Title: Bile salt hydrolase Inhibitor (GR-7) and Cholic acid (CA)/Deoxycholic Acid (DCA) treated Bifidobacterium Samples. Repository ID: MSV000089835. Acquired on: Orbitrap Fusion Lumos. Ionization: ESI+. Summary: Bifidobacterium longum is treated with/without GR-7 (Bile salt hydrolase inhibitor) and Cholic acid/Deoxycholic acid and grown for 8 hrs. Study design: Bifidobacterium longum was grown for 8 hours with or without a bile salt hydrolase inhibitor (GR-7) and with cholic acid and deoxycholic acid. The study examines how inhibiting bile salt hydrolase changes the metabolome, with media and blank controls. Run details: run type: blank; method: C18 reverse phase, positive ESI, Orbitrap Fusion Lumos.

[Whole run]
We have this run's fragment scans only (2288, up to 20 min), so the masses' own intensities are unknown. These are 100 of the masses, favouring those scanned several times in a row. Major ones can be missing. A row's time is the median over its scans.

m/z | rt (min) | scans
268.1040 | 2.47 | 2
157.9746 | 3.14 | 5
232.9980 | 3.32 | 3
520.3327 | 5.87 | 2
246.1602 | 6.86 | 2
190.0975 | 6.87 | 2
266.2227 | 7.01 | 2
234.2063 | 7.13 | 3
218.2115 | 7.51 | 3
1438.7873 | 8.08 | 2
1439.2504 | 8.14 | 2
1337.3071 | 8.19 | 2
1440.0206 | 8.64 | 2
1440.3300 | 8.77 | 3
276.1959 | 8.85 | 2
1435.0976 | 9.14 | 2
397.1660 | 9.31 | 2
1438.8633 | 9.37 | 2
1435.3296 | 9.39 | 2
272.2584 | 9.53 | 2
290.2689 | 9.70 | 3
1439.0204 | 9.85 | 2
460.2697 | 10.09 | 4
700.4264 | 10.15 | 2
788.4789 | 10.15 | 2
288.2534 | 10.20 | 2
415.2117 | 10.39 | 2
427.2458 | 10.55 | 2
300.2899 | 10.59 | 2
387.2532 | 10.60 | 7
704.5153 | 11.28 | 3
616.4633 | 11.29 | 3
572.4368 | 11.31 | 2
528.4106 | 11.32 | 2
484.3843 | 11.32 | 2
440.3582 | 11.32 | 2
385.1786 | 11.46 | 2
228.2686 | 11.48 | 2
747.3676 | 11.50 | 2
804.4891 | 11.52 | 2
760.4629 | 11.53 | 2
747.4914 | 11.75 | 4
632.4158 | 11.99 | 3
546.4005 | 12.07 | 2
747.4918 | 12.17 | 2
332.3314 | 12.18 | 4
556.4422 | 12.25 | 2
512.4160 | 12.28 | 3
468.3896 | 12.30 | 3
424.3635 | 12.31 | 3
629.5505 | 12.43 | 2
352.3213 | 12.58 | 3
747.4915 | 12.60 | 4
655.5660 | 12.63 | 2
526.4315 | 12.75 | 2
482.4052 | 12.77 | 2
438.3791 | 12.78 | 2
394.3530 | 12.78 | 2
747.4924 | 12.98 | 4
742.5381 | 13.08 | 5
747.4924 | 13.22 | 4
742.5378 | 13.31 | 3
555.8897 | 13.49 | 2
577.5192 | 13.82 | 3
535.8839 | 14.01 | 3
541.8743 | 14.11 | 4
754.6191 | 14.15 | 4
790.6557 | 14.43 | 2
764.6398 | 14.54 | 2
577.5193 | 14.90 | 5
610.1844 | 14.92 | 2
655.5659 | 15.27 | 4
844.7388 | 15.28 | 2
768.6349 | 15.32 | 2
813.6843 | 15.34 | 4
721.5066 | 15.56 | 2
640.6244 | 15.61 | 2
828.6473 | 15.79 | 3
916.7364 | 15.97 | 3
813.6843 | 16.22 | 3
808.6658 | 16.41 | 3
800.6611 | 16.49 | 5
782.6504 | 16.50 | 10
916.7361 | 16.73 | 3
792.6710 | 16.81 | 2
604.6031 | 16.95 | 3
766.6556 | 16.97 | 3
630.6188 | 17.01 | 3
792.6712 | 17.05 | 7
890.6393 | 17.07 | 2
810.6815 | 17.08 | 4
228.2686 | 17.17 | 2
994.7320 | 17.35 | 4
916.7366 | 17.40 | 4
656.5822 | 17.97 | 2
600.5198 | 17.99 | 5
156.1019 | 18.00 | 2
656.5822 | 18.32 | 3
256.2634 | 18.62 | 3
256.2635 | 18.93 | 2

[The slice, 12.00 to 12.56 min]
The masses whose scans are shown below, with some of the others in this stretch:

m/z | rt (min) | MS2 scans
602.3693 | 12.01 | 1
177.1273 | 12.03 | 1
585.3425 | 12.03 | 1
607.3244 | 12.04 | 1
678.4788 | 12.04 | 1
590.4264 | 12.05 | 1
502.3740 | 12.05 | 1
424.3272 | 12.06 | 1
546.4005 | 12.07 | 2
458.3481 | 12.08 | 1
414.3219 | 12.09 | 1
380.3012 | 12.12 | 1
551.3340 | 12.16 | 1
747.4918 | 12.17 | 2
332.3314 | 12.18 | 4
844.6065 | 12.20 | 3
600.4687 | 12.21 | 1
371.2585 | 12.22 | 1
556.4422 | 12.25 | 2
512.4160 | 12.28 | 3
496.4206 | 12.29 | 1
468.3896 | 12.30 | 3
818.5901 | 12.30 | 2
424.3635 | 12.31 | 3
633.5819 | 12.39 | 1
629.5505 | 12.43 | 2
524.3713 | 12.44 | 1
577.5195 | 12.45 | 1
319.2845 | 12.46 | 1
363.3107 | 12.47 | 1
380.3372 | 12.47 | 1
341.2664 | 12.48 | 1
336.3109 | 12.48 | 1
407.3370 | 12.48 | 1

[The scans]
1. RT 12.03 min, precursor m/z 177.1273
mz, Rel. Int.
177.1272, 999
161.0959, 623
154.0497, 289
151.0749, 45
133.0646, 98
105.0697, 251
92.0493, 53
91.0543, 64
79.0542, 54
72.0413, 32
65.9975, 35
Ion formula C12H17O+; adduct and structure open. Confidence 1.00.
Assigned peaks:
  177.1272 C12H17O+ (precursor)
  161.0959 C11H13O+ loss of CH4
  133.0646 C9H9O+ loss of C3H8
  105.0697 C8H9+ loss of C4H8O
  91.0543 C7H7+ loss of C5H10O
  79.0542 C6H7+ loss of C6H10O
Ranked candidates for C12H16O [M+H]+:
  1-(4-tert-butylphenyl)ethanone, CC(=O)c1ccc(C(C)(C)C)cc1: 0.21
  other: 0.79

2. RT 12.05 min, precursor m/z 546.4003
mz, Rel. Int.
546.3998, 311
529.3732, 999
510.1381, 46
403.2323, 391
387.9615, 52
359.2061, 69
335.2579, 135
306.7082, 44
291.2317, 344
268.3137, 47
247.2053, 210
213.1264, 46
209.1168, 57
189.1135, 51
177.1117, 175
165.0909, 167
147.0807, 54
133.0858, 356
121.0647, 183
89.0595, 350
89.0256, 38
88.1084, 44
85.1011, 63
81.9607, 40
C29H56NO8+; most likely C29H52O8 as [M+NH4]+. No structure assigned. Confidence 0.97. Class: Benzene and substituted derivatives.
Assigned peaks:
  546.3998 C29H56NO8+ (precursor)
  529.3732 C29H53O8+ loss of NH3
  403.2323 C20H35O8+ loss of C9H21N
  359.2061 C18H31O7+ loss of C11H25NO
  291.2317 C19H31O2+
  247.2053 C17H27O+
  213.1264 C15H17O+
  209.1168 C12H17O3+
  165.0909 C10H13O2+
  147.0807 C10H11O+
  121.0647 C8H9O+
  85.1011 C6H13+
Ranked candidates for C29H52O8 [M+NH4]+:
  CCCCCCC(C)(C)c1ccc(OCCOCCOCCOCCOCCOCCOCCO)cc1: 0.31
  CCCCCCCCCc1ccc(OCCOCCOCCOCCOCCOCCOCCO)cc1: 0.15
  CCC(C)CCC(CC)c1ccc(OCCOCCOCCOCCOCCOCCOCCO)cc1: 0.05
  CC(C)CCCCCCc1ccc(OCCOCCOCCOCCOCCOCCOCCO)cc1: 0.04
  other: 0.45

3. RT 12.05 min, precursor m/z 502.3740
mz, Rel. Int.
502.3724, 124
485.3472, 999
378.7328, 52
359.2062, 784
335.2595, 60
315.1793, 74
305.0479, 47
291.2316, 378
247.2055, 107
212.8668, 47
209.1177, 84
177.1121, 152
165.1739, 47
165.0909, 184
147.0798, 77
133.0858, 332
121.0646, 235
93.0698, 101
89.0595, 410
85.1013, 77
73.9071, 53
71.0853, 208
C27H52NO7+; most likely C27H48O7 as [M+NH4]+. No structure assigned. Confidence 0.89.
Assigned peaks:
  502.3724 C27H52NO7+ (precursor)
  485.3472 C27H49O7+ loss of NH3
  359.2062 C18H31O7+ loss of C9H21N
  315.1793 C16H27O6+ loss of C11H25NO
  247.2055 C17H27O+
  209.1177 C12H17O3+
  165.0909 C10H13O2+
  147.0798 C10H11O+
  121.0646 C8H9O+
  93.0698 C7H9+
  85.1013 C6H13+
  71.0853 C5H11+
Ranked candidates for C27H48O7 [M+NH4]+:
  CCCCCCC(C)(C)c1ccc(OCCOCCOCCOCCOCCOCCO)cc1: 0.13
  CCCCCCCCCc1ccc(OCCOCCOCCOCCOCCOCCO)cc1: 0.12
  other: 0.75

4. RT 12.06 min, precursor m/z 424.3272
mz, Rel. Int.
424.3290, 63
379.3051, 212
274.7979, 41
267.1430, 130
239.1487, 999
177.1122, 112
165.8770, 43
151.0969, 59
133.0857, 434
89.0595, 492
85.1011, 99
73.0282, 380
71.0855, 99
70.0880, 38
C21H46NO7+; most likely C21H42O7 as [M+NH4]+. No structure assigned. Confidence 0.79.
Assigned peaks:
  424.3290 C21H46NO7+ (precursor)
  379.3051 C20H43O6+ loss of CH3NO
  267.1430 C11H23O7+ loss of C10H23N
  239.1487 C10H23O6+ loss of C11H23NO
  177.1122 C8H17O4+
  151.0969 C6H15O4+
  133.0857 C6H13O3+
  89.0595 C4H9O2+
  85.1011 C6H13+
  73.0282 C3H5O2+
  71.0855 C5H11+
Ranked candidates for C21H42O7 [M+NH4]+:
  CCCCCCCCCCOCCOCCOCCOCCOCCOC=O (in silico): 0.17
  other: 0.83

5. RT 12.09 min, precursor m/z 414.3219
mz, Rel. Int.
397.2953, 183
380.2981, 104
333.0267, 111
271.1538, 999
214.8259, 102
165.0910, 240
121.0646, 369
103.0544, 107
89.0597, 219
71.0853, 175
Ion formula C23H44NO5+; adduct and structure open. Confidence 0.99.
Assigned peaks:
  397.2953 C23H41O5+ loss of NH3
  271.1538 C14H23O5+ loss of C9H21N
  165.0910 C10H13O2+
  121.0646 C8H9O+
  103.0544 C8H7+
  71.0853 C5H11+

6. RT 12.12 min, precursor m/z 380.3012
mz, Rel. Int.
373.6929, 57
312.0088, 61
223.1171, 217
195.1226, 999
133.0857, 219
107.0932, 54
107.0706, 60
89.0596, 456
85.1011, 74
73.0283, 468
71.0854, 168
C19H42NO6+; most likely C19H38O6 as [M+NH4]+. No structure assigned. Confidence 0.93.
Assigned peaks:
  223.1171 C9H19O6+ loss of C10H23N
  195.1226 C8H19O5+ loss of C11H23NO
  133.0857 C6H13O3+
  107.0706 C4H11O3+
  89.0596 C4H9O2+
  85.1011 C6H13+
  73.0283 C3H5O2+
  71.0854 C5H11+
Ranked candidates for C19H38O6 [M+NH4]+:
  CCCCCCCCCCOCCOCCOCCOCCOC=O (in silico): 0.18
  other: 0.82

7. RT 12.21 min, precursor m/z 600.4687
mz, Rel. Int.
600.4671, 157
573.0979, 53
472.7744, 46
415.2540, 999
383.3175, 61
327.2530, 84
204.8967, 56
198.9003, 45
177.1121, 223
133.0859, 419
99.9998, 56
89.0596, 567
Likely Polidocanol, CCCCCCCCCCCCOCCOCCOCCOCCOCCOCCOCCOCCOCCO or a close isomer (C30H62O10, [M+NH4]+). Confidence 0.70. Class: Organooxygen compounds.
Assigned peaks:
  600.4671 C30H66NO10+ (precursor)
  415.2540 C18H39O10+ loss of C12H27N
  327.2530 C19H35O4+
  177.1121 C8H17O4+
  133.0859 C6H13O3+
  89.0596 C4H9O2+

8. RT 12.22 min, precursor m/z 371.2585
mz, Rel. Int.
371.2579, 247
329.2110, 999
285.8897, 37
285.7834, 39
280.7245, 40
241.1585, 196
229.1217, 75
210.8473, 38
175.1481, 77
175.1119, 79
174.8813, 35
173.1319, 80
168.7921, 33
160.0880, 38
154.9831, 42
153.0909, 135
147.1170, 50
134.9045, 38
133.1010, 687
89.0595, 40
Ion formula C24H35O3+; adduct and structure open. Confidence 0.95.
Assigned peaks:
  371.2579 C24H35O3+ (precursor)
  329.2110 C21H29O3+ loss of C3H6
  241.1585 C17H21O+ loss of C7H14O2
  229.1217 C15H17O2+ loss of C9H18O
  175.1481 C13H19+ loss of C11H16O3
  175.1119 C12H15O+ loss of C12H20O2
  173.1319 C13H17+ loss of C11H18O3
  153.0909 C9H13O2+
  147.1170 C11H15+
  133.1010 C10H13+

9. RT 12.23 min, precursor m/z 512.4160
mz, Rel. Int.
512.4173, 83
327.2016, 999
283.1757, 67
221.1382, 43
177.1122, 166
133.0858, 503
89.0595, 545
C26H58NO8+; most likely C26H54O8 as [M+NH4]+. No structure assigned. Confidence 0.96.
Assigned peaks:
  512.4173 C26H58NO8+ (precursor)
  327.2016 C14H31O8+ loss of C12H27N
  283.1757 C12H27O7+
  221.1382 C10H21O5+
  177.1122 C8H17O4+
  133.0858 C6H13O3+
  89.0595 C4H9O2+
Ranked candidates for C26H54O8 [M+NH4]+:
  Dodecylheptaglycol, CCCCCCCCCCCCOCCOCCOCCOCCOCCOCCOCCO: 0.18
  CCCCCCCCCCC(C)OCCOCCOCCOCCOCCOCCOCCO (in silico): 0.07
  CCCCCCCC(CCCC)OCCOCCOCCOCCOCCOCCOCCO: 0.06
  other: 0.69

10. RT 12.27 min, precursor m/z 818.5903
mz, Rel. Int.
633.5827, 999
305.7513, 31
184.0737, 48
Fragments are those of a phosphatidylserine. Mass fits PS 38:1, C44H84NO10P, as [M+H]+.
Assigned peaks:
  633.5827 C41H77O4+ loss of C3H8NO6P

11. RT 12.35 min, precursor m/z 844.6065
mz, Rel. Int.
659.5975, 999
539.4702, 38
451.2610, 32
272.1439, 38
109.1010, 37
PS 40:2, C46H86NO10P, [M+H]+; phosphatidylserine by its class-specific fragments.
Assigned peaks:
  659.5975 C43H79O4+ loss of C3H8NO6P

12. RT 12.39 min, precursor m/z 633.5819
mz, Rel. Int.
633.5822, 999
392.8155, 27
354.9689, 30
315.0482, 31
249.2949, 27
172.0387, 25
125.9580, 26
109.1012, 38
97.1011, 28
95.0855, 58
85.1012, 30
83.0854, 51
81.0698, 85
Ion formula C41H77O4+; adduct and structure open. Confidence 0.96.
Assigned peaks:
  633.5822 C41H77O4+ (precursor)
  109.1012 C8H13+
  97.1011 C7H13+
  95.0855 C7H11+
  85.1012 C6H13+
  83.0854 C6H11+
  81.0698 C6H9+

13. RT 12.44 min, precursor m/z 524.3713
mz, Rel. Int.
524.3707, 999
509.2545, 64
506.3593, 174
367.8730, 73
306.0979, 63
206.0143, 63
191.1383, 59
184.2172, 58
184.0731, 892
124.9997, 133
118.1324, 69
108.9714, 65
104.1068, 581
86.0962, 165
lysophosphatidylcholine; LPC 18:0; C26H54NO7P; [M+H]+.
Assigned peaks:
  524.3707 C26H55NO7P+ (precursor)
  506.3593 C26H53NO6P+ loss of H2O
  184.0731 C5H15NO4P+
  124.9997 C2H6O4P+
  104.1068 C5H14NO+
  86.0962 C5H12N+

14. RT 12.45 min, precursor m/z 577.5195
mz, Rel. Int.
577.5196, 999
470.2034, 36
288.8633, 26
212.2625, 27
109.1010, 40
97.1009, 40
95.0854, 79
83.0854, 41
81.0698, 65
Tentative composition C37H69O4+.
Assigned peaks:
  577.5196 C37H69O4+ (precursor)
  109.1010 C8H13+
  97.1009 C7H13+
  95.0854 C7H11+
  83.0854 C6H11+
  81.0698 C6H9+

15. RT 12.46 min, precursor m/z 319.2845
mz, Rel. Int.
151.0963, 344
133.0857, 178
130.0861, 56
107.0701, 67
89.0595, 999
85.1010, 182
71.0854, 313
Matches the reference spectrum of Triethylene Glycol Monododecyl Ether. Formula C18H38O4, ion [M+H]+, structure CCCCCCCCCCCCOCCOCCOCCO. The spectrum does not place double bonds or branches.
Assigned peaks:
  151.0963 C6H15O4+ loss of C12H24
  107.0701 C4H11O3+
  85.1010 C6H13+
  71.0854 C5H11+

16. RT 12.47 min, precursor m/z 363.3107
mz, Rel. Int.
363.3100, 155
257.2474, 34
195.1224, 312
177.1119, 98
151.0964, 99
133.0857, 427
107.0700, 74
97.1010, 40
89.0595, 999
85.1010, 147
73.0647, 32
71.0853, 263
Ion formula C20H43O5+; adduct and structure open. Confidence 1.00. Class: Organooxygen compounds.
Assigned peaks:
  363.3100 C20H43O5+ (precursor)
  195.1224 C8H19O5+ loss of C12H24
  151.0964 C6H15O4+
  107.0700 C4H11O3+
  97.1010 C7H13+
  85.1010 C6H13+
  71.0853 C5H11+

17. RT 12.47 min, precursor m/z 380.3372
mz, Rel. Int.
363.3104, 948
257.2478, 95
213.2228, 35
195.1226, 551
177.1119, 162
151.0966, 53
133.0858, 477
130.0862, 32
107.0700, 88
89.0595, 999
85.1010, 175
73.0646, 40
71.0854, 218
Likely 3,6,9,12-Tetraoxatetracosan-1-ol, CCCCCCCCCCCCOCCOCCOCCOCCO or a close isomer (C20H42O5, [M+NH4]+). Confidence 0.82.
Assigned peaks:
  363.3104 C20H43O5+ loss of NH3
  195.1226 C8H19O5+ loss of C12H27N
  151.0966 C6H15O4+
  107.0700 C4H11O3+
  85.1010 C6H13+
  71.0854 C5H11+

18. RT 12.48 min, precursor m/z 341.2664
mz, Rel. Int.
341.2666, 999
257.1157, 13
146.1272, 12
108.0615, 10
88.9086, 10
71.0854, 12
Comes out with scan 15, and together they fit one molecule, C18H38O4, as [M+H]+ there and [M+Na]+ here. The ion is then C18H38NaO4+.

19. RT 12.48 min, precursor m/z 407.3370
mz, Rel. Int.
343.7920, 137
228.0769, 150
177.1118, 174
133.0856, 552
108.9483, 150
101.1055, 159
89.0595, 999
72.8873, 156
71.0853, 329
Likely Laureth-5, CCCCCCCCCCCCOCCOCCOCCOCCOCCO or a close isomer (C22H46O6, [M+H]+). Confidence 0.74.
Assigned peaks:
  71.0853 C5H11+
Ranked candidates for C22H46O6 [M+H]+:
  Laureth-5, CCCCCCCCCCCCOCCOCCOCCOCCOCCO: 0.30
  CCCCCCCOCCOCCOCCOCCOCCOCCCCC: 0.09
  CCCCCCCCOCCOCCOCCOCCOCCOCCCC: 0.03
  other: 0.58

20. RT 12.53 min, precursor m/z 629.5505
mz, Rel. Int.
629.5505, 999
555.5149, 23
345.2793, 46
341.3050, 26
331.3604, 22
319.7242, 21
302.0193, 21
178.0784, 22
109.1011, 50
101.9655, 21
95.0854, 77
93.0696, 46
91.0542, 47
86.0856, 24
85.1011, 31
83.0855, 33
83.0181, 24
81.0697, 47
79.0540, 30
Ion formula C41H73O4+; adduct and structure open. Confidence 0.92.
Assigned peaks:
  629.5505 C41H73O4+ (precursor)
  345.2793 C23H37O2+
  341.3050 C21H41O3+
  178.0784 C14H10+•
  109.1011 C8H13+
  95.0854 C7H11+
  93.0696 C7H9+
  91.0542 C7H7+
  85.1011 C6H13+
  83.0855 C6H11+
  81.0697 C6H9+
  79.0540 C6H7+

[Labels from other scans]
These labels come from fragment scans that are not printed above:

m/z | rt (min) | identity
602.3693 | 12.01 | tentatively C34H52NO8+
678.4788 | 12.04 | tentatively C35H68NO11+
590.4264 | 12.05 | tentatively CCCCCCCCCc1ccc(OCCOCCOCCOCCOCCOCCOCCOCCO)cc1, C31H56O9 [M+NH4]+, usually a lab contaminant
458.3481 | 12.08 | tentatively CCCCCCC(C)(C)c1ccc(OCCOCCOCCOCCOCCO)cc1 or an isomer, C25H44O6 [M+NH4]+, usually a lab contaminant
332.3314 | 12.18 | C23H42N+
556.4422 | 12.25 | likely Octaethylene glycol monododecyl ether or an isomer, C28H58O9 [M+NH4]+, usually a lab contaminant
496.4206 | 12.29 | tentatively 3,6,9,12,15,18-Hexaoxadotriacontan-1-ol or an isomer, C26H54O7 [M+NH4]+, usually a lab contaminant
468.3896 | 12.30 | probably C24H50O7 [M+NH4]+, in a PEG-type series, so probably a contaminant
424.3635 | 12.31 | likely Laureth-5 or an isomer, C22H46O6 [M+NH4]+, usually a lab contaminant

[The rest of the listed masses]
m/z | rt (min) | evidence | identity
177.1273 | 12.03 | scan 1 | C12H17O+
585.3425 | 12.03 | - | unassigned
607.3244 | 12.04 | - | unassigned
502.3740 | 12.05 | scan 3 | probably C27H48O7 [M+NH4]+, in a PEG-type series, so probably a contaminant
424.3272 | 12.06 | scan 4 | probably C21H42O7 [M+NH4]+
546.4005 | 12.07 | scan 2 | probably C29H52O8 [M+NH4]+, in a PEG-type series, so probably a contaminant
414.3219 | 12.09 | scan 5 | C23H44NO5+, in a PEG-type series, so probably a contaminant
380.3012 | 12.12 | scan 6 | probably C19H38O6 [M+NH4]+
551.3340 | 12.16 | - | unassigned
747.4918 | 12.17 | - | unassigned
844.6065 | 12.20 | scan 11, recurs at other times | PS 40:2, C46H86NO10P [M+H]+ (perhaps background, or a peak's tail)
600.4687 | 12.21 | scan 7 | likely Polidocanol or an isomer, C30H62O10 [M+NH4]+, usually a lab contaminant
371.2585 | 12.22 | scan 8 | C24H35O3+
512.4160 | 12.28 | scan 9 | probably C26H54O8 [M+NH4]+, in a PEG-type series, so probably a contaminant
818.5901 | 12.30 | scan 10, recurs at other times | PS 38:1, C44H84NO10P [M+H]+ (perhaps background, or a peak's tail)
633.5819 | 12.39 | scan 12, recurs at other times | C41H77O4+ (perhaps background, or a peak's tail)
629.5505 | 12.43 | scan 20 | C41H73O4+
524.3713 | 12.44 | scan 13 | LPC 18:0, C26H54NO7P [M+H]+
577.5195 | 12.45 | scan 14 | tentatively C37H69O4+
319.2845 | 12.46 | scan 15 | putatively Triethylene Glycol Monododecyl Ether or an isomer, C18H38O4 [M+H]+, usually a lab contaminant
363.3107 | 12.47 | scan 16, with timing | probably [M+H]+ of the molecule that gives 380.3372 (likely 3,6,9,12-Tetraoxatetracosan-1-ol or an isomer), usually a lab contaminant
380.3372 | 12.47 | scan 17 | likely 3,6,9,12-Tetraoxatetracosan-1-ol or an isomer, C20H42O5 [M+NH4]+, usually a lab contaminant
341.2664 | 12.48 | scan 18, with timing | probably [M+Na]+ of the molecule that gives 319.2845 (putatively Triethylene Glycol Monododecyl Ether or an isomer), usually a lab contaminant
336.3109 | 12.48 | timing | probably [M+NH4]+ of the molecule that gives 319.2845 (putatively Triethylene Glycol Monododecyl Ether or an isomer), usually a lab contaminant
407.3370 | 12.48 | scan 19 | likely Laureth-5 or an isomer, C22H46O6 [M+H]+, usually a lab contaminant

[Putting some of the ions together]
- At 12.46 min, 3 masses probably come from one molecule, putatively Triethylene Glycol Monododecyl Ether or an isomer (C18H38O4), usually a lab contaminant: 319.2845 [M+H]+, 341.2664 [M+Na]+ and 336.3109 [M+NH4]+.
- At 12.47 min, 2 masses probably come from one molecule, likely 3,6,9,12-Tetraoxatetracosan-1-ol or an isomer (C20H42O5), usually a lab contaminant: 380.3372 [M+NH4]+ and 363.3107 [M+H]+.